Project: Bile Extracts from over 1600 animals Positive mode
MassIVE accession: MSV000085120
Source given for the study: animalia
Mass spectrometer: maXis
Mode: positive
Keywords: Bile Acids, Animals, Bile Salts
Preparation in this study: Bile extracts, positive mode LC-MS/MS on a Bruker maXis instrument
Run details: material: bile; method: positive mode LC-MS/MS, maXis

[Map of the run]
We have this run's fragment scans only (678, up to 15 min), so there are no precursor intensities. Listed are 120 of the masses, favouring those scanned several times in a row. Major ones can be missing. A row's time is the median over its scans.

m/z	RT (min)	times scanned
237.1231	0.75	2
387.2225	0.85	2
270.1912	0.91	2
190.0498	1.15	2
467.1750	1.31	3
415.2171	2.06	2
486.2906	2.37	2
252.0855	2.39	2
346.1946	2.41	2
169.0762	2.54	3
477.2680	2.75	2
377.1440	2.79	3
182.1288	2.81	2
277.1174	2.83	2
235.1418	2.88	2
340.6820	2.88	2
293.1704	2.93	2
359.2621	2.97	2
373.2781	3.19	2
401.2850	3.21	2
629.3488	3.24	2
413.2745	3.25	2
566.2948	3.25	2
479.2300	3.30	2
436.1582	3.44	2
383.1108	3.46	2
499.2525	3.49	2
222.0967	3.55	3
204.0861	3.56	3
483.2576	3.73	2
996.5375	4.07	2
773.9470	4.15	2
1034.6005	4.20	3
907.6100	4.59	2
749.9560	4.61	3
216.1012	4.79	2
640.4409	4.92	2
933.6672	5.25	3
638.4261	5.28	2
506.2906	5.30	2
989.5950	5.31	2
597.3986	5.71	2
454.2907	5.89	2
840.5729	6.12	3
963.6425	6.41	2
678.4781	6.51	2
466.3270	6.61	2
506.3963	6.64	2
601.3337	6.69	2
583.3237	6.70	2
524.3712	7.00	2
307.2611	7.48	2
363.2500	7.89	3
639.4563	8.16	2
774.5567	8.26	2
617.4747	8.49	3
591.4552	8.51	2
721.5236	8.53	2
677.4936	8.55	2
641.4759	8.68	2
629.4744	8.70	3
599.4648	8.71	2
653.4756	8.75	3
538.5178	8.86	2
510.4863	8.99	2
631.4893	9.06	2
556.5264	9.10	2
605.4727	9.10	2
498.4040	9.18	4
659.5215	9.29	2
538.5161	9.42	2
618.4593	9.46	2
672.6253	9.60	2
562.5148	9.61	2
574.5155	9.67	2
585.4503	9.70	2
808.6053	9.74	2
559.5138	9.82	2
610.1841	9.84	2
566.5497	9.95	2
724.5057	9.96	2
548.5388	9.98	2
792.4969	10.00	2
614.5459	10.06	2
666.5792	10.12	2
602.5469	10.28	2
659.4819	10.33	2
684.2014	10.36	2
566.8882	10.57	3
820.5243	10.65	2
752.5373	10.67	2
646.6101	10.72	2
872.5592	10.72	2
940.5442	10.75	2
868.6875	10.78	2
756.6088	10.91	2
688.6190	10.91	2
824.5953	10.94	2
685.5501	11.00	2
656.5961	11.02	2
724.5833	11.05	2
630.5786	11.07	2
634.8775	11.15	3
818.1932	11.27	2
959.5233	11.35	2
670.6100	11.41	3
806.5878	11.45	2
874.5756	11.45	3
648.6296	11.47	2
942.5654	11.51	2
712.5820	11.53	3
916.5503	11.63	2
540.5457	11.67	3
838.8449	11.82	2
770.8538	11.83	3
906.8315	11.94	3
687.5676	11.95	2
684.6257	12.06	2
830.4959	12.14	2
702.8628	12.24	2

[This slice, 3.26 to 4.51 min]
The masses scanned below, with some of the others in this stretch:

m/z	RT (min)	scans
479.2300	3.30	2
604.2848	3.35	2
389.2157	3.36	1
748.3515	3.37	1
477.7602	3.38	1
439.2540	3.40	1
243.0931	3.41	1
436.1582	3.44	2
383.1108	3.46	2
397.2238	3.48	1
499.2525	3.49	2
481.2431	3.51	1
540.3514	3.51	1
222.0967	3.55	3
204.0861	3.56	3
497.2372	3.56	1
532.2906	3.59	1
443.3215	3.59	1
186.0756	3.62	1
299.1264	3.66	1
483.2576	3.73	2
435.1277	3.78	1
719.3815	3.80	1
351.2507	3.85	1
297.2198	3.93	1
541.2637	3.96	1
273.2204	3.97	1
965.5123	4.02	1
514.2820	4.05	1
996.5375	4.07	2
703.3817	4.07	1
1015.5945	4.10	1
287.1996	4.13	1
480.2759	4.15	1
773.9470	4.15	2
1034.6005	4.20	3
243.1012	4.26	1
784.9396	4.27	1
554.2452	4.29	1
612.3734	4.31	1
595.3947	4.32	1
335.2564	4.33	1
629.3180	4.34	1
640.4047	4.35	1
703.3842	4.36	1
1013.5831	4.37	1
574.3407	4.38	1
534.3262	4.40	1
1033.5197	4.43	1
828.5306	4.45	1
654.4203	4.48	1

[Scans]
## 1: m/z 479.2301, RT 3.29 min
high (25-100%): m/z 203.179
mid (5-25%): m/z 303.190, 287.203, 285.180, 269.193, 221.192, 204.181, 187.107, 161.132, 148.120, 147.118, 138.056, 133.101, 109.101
Small ions: 133.101 C10H13+, 109.101 C8H13+.

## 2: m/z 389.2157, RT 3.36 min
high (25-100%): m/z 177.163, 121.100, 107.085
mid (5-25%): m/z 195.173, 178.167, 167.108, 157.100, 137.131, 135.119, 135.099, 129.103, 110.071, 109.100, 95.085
Small ions: 129.103 C6H13N2O+.

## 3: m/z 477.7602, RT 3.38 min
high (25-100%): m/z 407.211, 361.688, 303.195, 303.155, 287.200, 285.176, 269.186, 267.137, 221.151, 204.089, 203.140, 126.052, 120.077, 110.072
Unassigned.

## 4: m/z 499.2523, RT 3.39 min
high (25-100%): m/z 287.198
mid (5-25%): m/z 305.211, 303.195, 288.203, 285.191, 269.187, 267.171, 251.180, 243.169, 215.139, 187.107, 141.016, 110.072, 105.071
Ion formula C25H39O10+; adduct and structure open. Estimated probability 0.92.
Peaks:
  105.071: C8H9+
  141.016: C6H5O4+
  251.180: C19H23+
  267.171: C19H23O+
  269.187: C19H25O+
  287.198: C19H27O2+
  303.195: C19H27O3+ (loss of C6H12O7)
  305.211: C19H29O3+ (loss of C6H10O7)

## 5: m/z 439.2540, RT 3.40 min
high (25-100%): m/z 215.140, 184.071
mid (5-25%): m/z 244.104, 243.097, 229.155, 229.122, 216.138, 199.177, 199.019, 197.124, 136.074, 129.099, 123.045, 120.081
Small ions: 120.081 C8H10N+.

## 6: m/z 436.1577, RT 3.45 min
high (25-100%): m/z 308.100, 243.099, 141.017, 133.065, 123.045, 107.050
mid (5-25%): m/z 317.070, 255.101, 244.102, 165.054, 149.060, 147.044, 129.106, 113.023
Ion formula C21H26NO9+; adduct and structure open. Estimated probability 1.00. Likely class: Isoflavonoids.
Peaks:
  107.050: C7H7O+
  113.023: C5H5O3+
  123.045: C7H7O2+
  133.065: C9H9O+
  141.017: C6H5O4+
  147.044: C9H7O2+
  149.060: C9H9O2+
  165.054: C9H9O3+
  243.099: C15H15O3+ (loss of C6H11NO6)
  255.101: C16H15O3+ (loss of C5H11NO6)
  308.100: C11H18NO9+ (loss of C10H8)

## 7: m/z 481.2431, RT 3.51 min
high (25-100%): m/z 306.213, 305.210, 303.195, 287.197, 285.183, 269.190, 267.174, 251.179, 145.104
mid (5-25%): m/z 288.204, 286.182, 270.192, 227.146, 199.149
Mass differences fit C6H8O6 to 305.210.

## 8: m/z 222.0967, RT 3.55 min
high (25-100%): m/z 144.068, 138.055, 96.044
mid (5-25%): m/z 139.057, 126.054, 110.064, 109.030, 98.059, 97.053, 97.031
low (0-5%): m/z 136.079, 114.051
Ion formula C8H16NO6+; adduct and structure open. Another ion of the same compound would help confirm this. Estimated probability 0.94.
Peaks:
  96.044: C5H6NO+
  98.059: C5H8NO+ (loss of C3H8O5)
  126.054: C6H8NO2+
  138.055: C7H8NO2+

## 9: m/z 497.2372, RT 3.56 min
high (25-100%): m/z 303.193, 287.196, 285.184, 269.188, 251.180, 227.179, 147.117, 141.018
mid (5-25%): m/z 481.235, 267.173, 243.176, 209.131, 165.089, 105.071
Best ion formula, uncertain: C25H37O10+. Estimated probability 0.54.
Peaks:
  105.071: C8H9+
  141.018: C6H5O4+
  147.117: C11H15+
  165.089: C10H13O2+
  209.131: C16H17+
  227.179: C17H23+
  243.176: C17H23O+
  251.180: C19H23+
  267.173: C19H23O+
  269.188: C19H25O+
  285.184: C19H25O2+
  303.193: C19H27O3+ (loss of C6H10O7)

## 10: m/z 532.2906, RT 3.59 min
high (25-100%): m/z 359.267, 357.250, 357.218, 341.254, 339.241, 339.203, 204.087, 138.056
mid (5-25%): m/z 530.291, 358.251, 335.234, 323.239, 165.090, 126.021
Ion C26H46NO8S+, likely [M+H]+ of C26H45NO8S; structure open. Estimated probability 0.91. Likely class: Steroids and steroid derivatives. This scan alone may not settle the call.
Peaks:
  126.021: C2H8NO3S+
  138.056: C7H8NO2+
  165.090: C10H13O2+
  204.087: C8H14NO5+
  335.234: C24H31O+

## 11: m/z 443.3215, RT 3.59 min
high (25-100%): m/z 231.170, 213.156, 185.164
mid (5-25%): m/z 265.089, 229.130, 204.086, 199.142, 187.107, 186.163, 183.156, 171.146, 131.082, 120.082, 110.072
Best ion formula, uncertain: C22H43N4O5+. Estimated probability 0.54.
Chance of each structure for C22H42N4O5 [M+H]+:
  CC(C)CC(NC(=O)C(NC(=O)C(CC(C)C)NC(=O)C(N)C(C)C)C(C)C)C(=O)O (0.18)
  none of these (0.82)
Peaks:
  120.082: C8H10N+
  131.082: C5H11N2O2+
  185.164: C10H21N2O+
  187.107: C8H15N2O3+
  199.142: C10H19N2O2+
  204.086: C8H14NO5+
  231.170: C11H23N2O3+

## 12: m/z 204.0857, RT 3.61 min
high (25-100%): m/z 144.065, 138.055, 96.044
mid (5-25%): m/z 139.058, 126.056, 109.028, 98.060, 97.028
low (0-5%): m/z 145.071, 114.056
Ion formula C8H14NO5+; adduct and structure open. Estimated probability 1.00. Likely class: Organooxygen compounds.
Peaks:
  96.044: C5H6NO+ (loss of C3H8O4)
  97.028: C5H5O2+ (loss of C3H9NO3)
  98.060: C5H8NO+ (loss of C3H6O4)
  109.028: C6H5O2+
  126.056: C6H8NO2+ (loss of C2H6O3)
  138.055: C7H8NO2+
  144.065: C6H10NO3+ (loss of C2H4O2)

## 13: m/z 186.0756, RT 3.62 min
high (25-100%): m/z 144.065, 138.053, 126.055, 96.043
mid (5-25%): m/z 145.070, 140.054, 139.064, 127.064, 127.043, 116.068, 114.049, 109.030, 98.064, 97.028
Ion formula C8H12NO4+; adduct and structure open. Estimated probability 1.00. Likely class: Organooxygen compounds.
Peaks:
  96.043: C5H6NO+ (loss of C3H6O3)
  97.028: C5H5O2+ (loss of C3H7NO2)
  126.055: C6H8NO2+ (loss of C2H4O2)
  138.053: C7H8NO2+ (loss of CH4O2)
  144.065: C6H10NO3+ (loss of C2H2O)

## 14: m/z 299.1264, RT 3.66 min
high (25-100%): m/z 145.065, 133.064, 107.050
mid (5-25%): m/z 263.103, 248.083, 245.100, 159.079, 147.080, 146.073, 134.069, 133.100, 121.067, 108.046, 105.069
Formula C18H18O4, ion [M+H]+. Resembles Enterolactone (c1(O)cccc(CC2C(=O)OCC2Cc2cccc(O)c2)c1) but not peak for peak; possibly an isomer. Compound class: Furanoid lignans.
Peaks:
  105.069: C8H9+ (loss of C10H10O4)
  107.050: C7H7O+ (loss of C11H12O3)
  133.064: C9H9O+ (loss of C9H10O3)
  145.065: C10H9O+ (loss of C8H10O3)
  147.080: C10H11O+ (loss of C8H8O3)
  159.079: C11H11O+ (loss of C7H8O3)
  263.103: C18H15O2+ (loss of 2 H2O)

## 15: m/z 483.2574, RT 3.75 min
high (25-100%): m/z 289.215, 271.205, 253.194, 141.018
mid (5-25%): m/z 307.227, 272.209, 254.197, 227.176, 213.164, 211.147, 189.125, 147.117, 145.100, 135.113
Mass differences fit C6H8O6 to 307.227.

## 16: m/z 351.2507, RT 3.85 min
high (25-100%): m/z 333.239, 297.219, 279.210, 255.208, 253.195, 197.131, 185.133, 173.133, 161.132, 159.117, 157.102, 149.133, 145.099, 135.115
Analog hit: a known compound | CC(CO)C(O)CCC(C)C1CCC2C3C(O)CC4CC(O)CCC4(C)C3CC(O)C12C | [M+H-H2O]+ | delta -84.0939 | -C6H12. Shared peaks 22, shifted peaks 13. That gives C21H35O4+. The scaffold is a hypothesis.
Peaks:
  135.115: C10H15+
  149.133: C11H17+
  157.102: C12H13+
  159.117: C12H15+ (loss of C9H20O4)
  161.132: C12H17+ (loss of C9H18O4)
  173.133: C13H17+ (loss of C8H18O4)
  185.133: C14H17+
  253.195: C19H25+
  255.208: C19H27+
  279.210: C21H27+
  297.219: C21H29O+ (loss of 3 H2O)

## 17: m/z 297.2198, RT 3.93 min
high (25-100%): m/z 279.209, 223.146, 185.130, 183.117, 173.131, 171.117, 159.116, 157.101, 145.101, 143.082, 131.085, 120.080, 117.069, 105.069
Mass differences fit H2O to 279.209. Ranked ion formulas (unconfirmed): C21H29O+ 0.90. Assuming C21H29O+: fragment formulas: 279.209 C21H27+, 223.146 C17H19+, 185.130 C14H17+, 183.117 C14H15+, 173.131 C13H17+, 171.117 C13H15+, 159.116 C12H15+, 157.101 C12H13+, 145.101 C11H13+, 131.085 C10H11+, 117.069 C9H9+, 105.069 C8H9+. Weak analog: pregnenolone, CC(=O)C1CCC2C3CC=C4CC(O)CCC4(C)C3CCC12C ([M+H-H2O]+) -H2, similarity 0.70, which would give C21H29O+.

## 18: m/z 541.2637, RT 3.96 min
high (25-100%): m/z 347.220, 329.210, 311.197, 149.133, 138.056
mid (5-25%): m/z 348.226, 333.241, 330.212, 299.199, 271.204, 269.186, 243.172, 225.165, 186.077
[M+H]+ of C27H40O11; a weak lead is CC12CCC(OC3OC(C(=O)O)C(O)C(O)C3O)CC1CCC1C2C(=O)CC2(C)C1CCC2(O)C(=O)CO or something close to it. Estimated probability 0.51. Likely class: Steroids and steroid derivatives.
Chance of each structure for C27H40O11 [M+H]+:
  CC12CCC(OC3OC(C(=O)O)C(O)C(O)C3O)CC1CCC1C2C(=O)CC2(C)C1CCC2(O)C(=O)CO (0.33)
  CC12CCC(O)CC1CCC1C2C(=O)CC2(C)C1CCC2(O)C(=O)COC1OC(C(=O)O)C(O)C(O)C1O (0.23)
  none of these (0.44)
Peaks:
  149.133: C11H17+
  225.165: C17H21+
  243.172: C17H23O+
  271.204: C19H27O+
  299.199: C20H27O2+
  311.197: C21H27O2+
  329.210: C21H29O3+
  333.241: C21H33O3+
  347.220: C21H31O4+ (loss of C6H10O7)

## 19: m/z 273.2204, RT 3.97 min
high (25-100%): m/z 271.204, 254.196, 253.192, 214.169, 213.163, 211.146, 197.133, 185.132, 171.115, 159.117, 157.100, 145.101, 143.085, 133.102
Best ion formula, uncertain: C19H29O+. Estimated probability 0.84.
Peaks:
  133.102: C10H13+ (loss of C9H16O)
  143.085: C11H11+ (loss of C8H18O)
  145.101: C11H13+ (loss of C8H16O)
  157.100: C12H13+ (loss of C7H16O)
  159.117: C12H15+ (loss of C7H14O)
  171.115: C13H15+ (loss of C6H14O)
  185.132: C14H17+ (loss of C5H12O)
  211.146: C16H19+
  213.163: C16H21+ (loss of C3H8O)

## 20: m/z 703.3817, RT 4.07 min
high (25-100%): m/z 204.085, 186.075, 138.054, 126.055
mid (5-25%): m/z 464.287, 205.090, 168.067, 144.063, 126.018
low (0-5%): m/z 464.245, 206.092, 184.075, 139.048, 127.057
[M+H]+ of C34H58N2O11S; a weak lead is CC(=O)NC1C(OC2CCC3(C)C(C2)CC(O)C2C3CCC3(C)C(C(C)CCC(=O)NCCS(=O)(=O)O)CCC23)OC(CO)C(O)C1O or something close to it. Estimated probability 0.51.
Chance of each structure for C34H58N2O11S [M+H]+:
  CC(=O)NC1C(OC2CCC3(C)C(C2)CC(O)C2C3CCC3(C)C(C(C)CCC(=O)NCCS(=O)(=O)O)CCC23)OC(CO)C(O)C1O (0.36)
  CC(=O)NC1C(OC2CCC3(C)C(CCC4C3CC(O)C3(C)C(C(C)CCC(=O)NCCS(=O)(=O)O)CCC43)C2)OC(CO)C(O)C1O (0.10)
  CC(=O)NC1C(OC2CC3CC(O)CCC3(C)C3CCC4(C)C(C(C)CCC(=O)NCCS(=O)(=O)O)CCC4C23)OC(CO)C(O)C1O (in silico) (0.05)
  none of these (0.49)
Peaks:
  126.018: C5H4NO3+
  126.055: C6H8NO2+
  138.054: C7H8NO2+
  139.048: C6H7N2O2+
  168.067: C5H14NO3S+
  184.075: C12H10NO+
  186.075: C8H12NO4+

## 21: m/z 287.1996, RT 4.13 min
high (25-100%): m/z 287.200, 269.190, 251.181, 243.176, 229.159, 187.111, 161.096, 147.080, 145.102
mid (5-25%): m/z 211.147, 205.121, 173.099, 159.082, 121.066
Ion formula C19H27O2+; adduct and structure open. Estimated probability 0.99.
Peaks:
  121.066: C8H9O+ (loss of C11H18O)
  145.102: C11H13+ (loss of C8H14O2)
  147.080: C10H11O+ (loss of C9H16O)
  161.096: C11H13O+ (loss of C8H14O)
  187.111: C13H15O+ (loss of C6H12O)
  205.121: C13H17O2+ (loss of C6H10)
  211.147: C16H19+ (loss of C3H8O2)
  229.159: C16H21O+ (loss of C3H6O)
  251.181: C19H23+ (loss of 2 H2O)
  269.190: C19H25O+ (loss of H2O)
  287.200: precursor

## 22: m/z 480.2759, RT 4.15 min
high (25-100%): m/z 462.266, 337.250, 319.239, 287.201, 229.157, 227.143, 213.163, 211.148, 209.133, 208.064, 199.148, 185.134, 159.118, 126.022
Best ion formula, uncertain: C26H42NO5S+. Estimated probability 0.82.
Peaks:
  126.022: C2H8NO3S+
  159.118: C9H19S+
  185.134: C11H21S+
  199.148: C15H19+
  208.064: C7H14NO4S+
  209.133: C16H17+
  211.148: C16H19+
  213.163: C16H21+
  227.143: C16H19O+
  229.157: C16H21O+
  319.239: C24H31+
  337.250: C24H33O+
  462.266: C26H40NO4S+ (loss of H2O)

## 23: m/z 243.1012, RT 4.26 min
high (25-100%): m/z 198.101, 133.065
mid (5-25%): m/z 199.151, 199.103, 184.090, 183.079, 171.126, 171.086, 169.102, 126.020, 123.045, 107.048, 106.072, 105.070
Best ion formula, uncertain: C15H15O3+. Some main peaks are unassigned, so the spectrum may be mixed.

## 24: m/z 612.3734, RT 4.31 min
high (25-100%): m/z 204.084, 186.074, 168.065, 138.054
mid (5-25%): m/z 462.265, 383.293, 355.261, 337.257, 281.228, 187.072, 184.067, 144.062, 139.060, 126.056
Ion C32H54NO10+, likely [M+H]+ of C32H53NO10; structure open. Estimated probability 0.92. Likely class: Steroids and steroid derivatives.
Chance of each structure for C32H53NO10 [M+H]+:
  CC(=O)NC1C(OC2CCC3(C)C(C2)C(O)C(O)C2C4CCC(C(C)CCC(=O)O)C4(C)CCC23)OC(CO)C(O)C1O (0.11)
  CC(=O)NC1C(OC2CCC3(C)C(C2)CC(O)C2C3CC(O)C3(C)C(C(C)CCC(=O)O)CCC23)OC(CO)C(O)C1O (0.11)
  CC(=O)NC1C(OC2C(O)C3C4CCC(C(C)CCC(=O)O)C4(C)CCC3C3(C)CCC(O)CC23)OC(CO)C(O)C1O (in silico) (0.06)
  none of these (0.72)
Peaks:
  126.056: C6H8NO2+
  138.054: C7H8NO2+
  168.065: C8H10NO3+
  186.074: C8H12NO4+
  204.084: C8H14NO5+
  281.228: C21H29+
  337.257: C17H37O6+
  355.261: C24H35O2+
  383.293: C26H39O2+
  462.265: C22H40NO9+ (loss of C10H14O)

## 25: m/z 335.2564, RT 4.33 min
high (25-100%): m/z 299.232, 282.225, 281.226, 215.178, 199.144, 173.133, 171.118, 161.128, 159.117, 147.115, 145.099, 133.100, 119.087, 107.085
Ion C21H35O3+, likely [M+H]+ of C21H34O3; structure open. Estimated probability 0.80. Likely class: Steroids and steroid derivatives.
Chance of each structure for C21H34O3 [M+H]+:
  CC(=O)C1CCC2C3CC(O)C4CC(O)CCC4(C)C3CCC12C (0.17)
  5alpha-pregnan-3alpha,11beta-diol-20-one, CC(=O)C1CCC2C3CCC4CC(O)CCC4(C)C3C(O)CC12C (0.15)
  CC(=O)C1(O)CCC2C3CCC4CC(O)CCC4(C)C3CCC21C (0.12)
  3alpha,12alpha-Dihydroxy-5beta-pregnan-20-one, CC(=O)C1CCC2C3CCC4CC(O)CCC4(C)C3CC(O)C12C (0.09)
  CC(=O)C1CC(O)C2C3CCC4CCCCC4(C)C3CC(O)C12C (0.04)
  none of these (0.43)
Peaks:
  107.085: C8H11+
  133.100: C10H13+
  145.099: C11H13+ (loss of C10H22O3)
  159.117: C12H15+ (loss of C9H20O3)
  171.118: C13H15+
  173.133: C13H17+ (loss of C8H18O3)
  215.178: C16H23+ (loss of C5H12O3)
  281.226: C21H29+ (loss of 3 H2O)

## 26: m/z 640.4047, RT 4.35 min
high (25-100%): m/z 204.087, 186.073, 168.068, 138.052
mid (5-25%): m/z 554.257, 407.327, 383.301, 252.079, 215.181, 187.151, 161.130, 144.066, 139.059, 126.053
Best ion formula, uncertain: C34H58NO10+. Estimated probability 0.62.
Peaks:
  139.059: C4H11O5+
  144.066: C6H10NO3+
  161.130: C12H17+
  204.087: C8H14NO5+
  215.181: C16H23+
  252.079: C19H10N+

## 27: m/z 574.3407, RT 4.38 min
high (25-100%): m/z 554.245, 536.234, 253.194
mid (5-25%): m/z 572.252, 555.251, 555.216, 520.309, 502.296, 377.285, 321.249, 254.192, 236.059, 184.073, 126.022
Best ion formula, uncertain: C29H52NO8S+. Some main peaks are unassigned, so the spectrum may be mixed.

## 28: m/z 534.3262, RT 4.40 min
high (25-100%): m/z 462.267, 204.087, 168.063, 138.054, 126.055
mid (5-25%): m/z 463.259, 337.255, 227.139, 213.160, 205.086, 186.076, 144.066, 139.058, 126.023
Best ion formula, uncertain: C26H48NO10+. Estimated probability 0.80.
Peaks:
  126.055: C6H8NO2+
  138.054: C7H8NO2+
  144.066: C6H10NO3+
  186.076: C8H12NO4+
  204.087: C8H14NO5+
  205.086: C12H13O3+
  462.267: C22H40NO9+ (loss of C4H8O)

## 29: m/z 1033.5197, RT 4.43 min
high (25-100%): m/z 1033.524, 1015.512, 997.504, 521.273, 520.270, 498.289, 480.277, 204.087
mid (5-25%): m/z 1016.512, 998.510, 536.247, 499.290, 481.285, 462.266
Mass differences fit H2O to 1015.512, 2 H2O to 997.504.

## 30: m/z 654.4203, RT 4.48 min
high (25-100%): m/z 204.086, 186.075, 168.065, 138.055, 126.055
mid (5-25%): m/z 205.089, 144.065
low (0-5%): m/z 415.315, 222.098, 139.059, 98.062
Ion C35H60NO10+, likely [M+H]+ of C35H59NO10; structure open. Estimated probability 0.72.
Peaks:
  126.055: C6H8NO2+
  138.055: C7H8NO2+
  144.065: C6H10NO3+
  168.065: C8H10NO3+
  186.075: C8H12NO4+
  204.086: C8H14NO5+

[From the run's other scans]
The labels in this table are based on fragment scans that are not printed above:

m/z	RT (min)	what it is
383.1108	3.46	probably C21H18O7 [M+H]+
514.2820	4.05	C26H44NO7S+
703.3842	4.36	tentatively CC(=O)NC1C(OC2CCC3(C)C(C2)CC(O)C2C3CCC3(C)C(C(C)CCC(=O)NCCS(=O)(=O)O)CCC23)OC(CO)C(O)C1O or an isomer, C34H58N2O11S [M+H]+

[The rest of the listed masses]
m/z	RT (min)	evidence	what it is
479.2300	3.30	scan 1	no label
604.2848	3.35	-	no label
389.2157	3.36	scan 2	no label
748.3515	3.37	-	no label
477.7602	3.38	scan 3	no label
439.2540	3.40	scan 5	no label
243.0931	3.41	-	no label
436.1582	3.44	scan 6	C21H26NO9+
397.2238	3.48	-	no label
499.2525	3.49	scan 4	C25H39O10+
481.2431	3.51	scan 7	no label
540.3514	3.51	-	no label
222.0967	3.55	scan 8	probably C8H16NO6+
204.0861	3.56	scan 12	C8H14NO5+
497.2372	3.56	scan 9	tentatively C25H37O10+
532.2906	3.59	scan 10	probably C26H45NO8S [M+H]+
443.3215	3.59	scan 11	tentatively C22H43N4O5+
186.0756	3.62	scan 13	C8H12NO4+
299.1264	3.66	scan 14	tentatively Enterolactone or an isomer, C18H18O4 [M+H]+
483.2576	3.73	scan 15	no label
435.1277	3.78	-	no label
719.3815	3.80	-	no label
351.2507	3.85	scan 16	C21H35O4+
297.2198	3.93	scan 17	no label
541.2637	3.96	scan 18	tentatively CC12CCC(OC3OC(C(=O)O)C(O)C(O)C3O)CC1CCC1C2C(=O)CC2(C)C1CCC2(O)C(=O)CO or an isomer, C27H40O11 [M+H]+
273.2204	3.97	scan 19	tentatively C19H29O+
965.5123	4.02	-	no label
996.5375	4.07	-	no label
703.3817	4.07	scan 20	tentatively CC(=O)NC1C(OC2CCC3(C)C(C2)CC(O)C2C3CCC3(C)C(C(C)CCC(=O)NCCS(=O)(=O)O)CCC23)OC(CO)C(O)C1O or an isomer, C34H58N2O11S [M+H]+
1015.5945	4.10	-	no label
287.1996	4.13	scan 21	C19H27O2+
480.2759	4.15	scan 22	tentatively C26H42NO5S+
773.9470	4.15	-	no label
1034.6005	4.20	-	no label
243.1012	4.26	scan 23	tentatively C15H15O3+ (the spectrum may be mixed)
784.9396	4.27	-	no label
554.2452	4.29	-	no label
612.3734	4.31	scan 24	probably C32H53NO10 [M+H]+
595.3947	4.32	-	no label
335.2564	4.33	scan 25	probably C21H34O3 [M+H]+
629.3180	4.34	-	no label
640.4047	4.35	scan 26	tentatively C34H58NO10+
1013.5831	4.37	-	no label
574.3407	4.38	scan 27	tentatively C29H52NO8S+ (the spectrum may be mixed)
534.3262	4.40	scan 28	tentatively C26H48NO10+
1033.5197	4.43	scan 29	no label
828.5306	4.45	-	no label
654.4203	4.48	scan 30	probably C35H59NO10 [M+H]+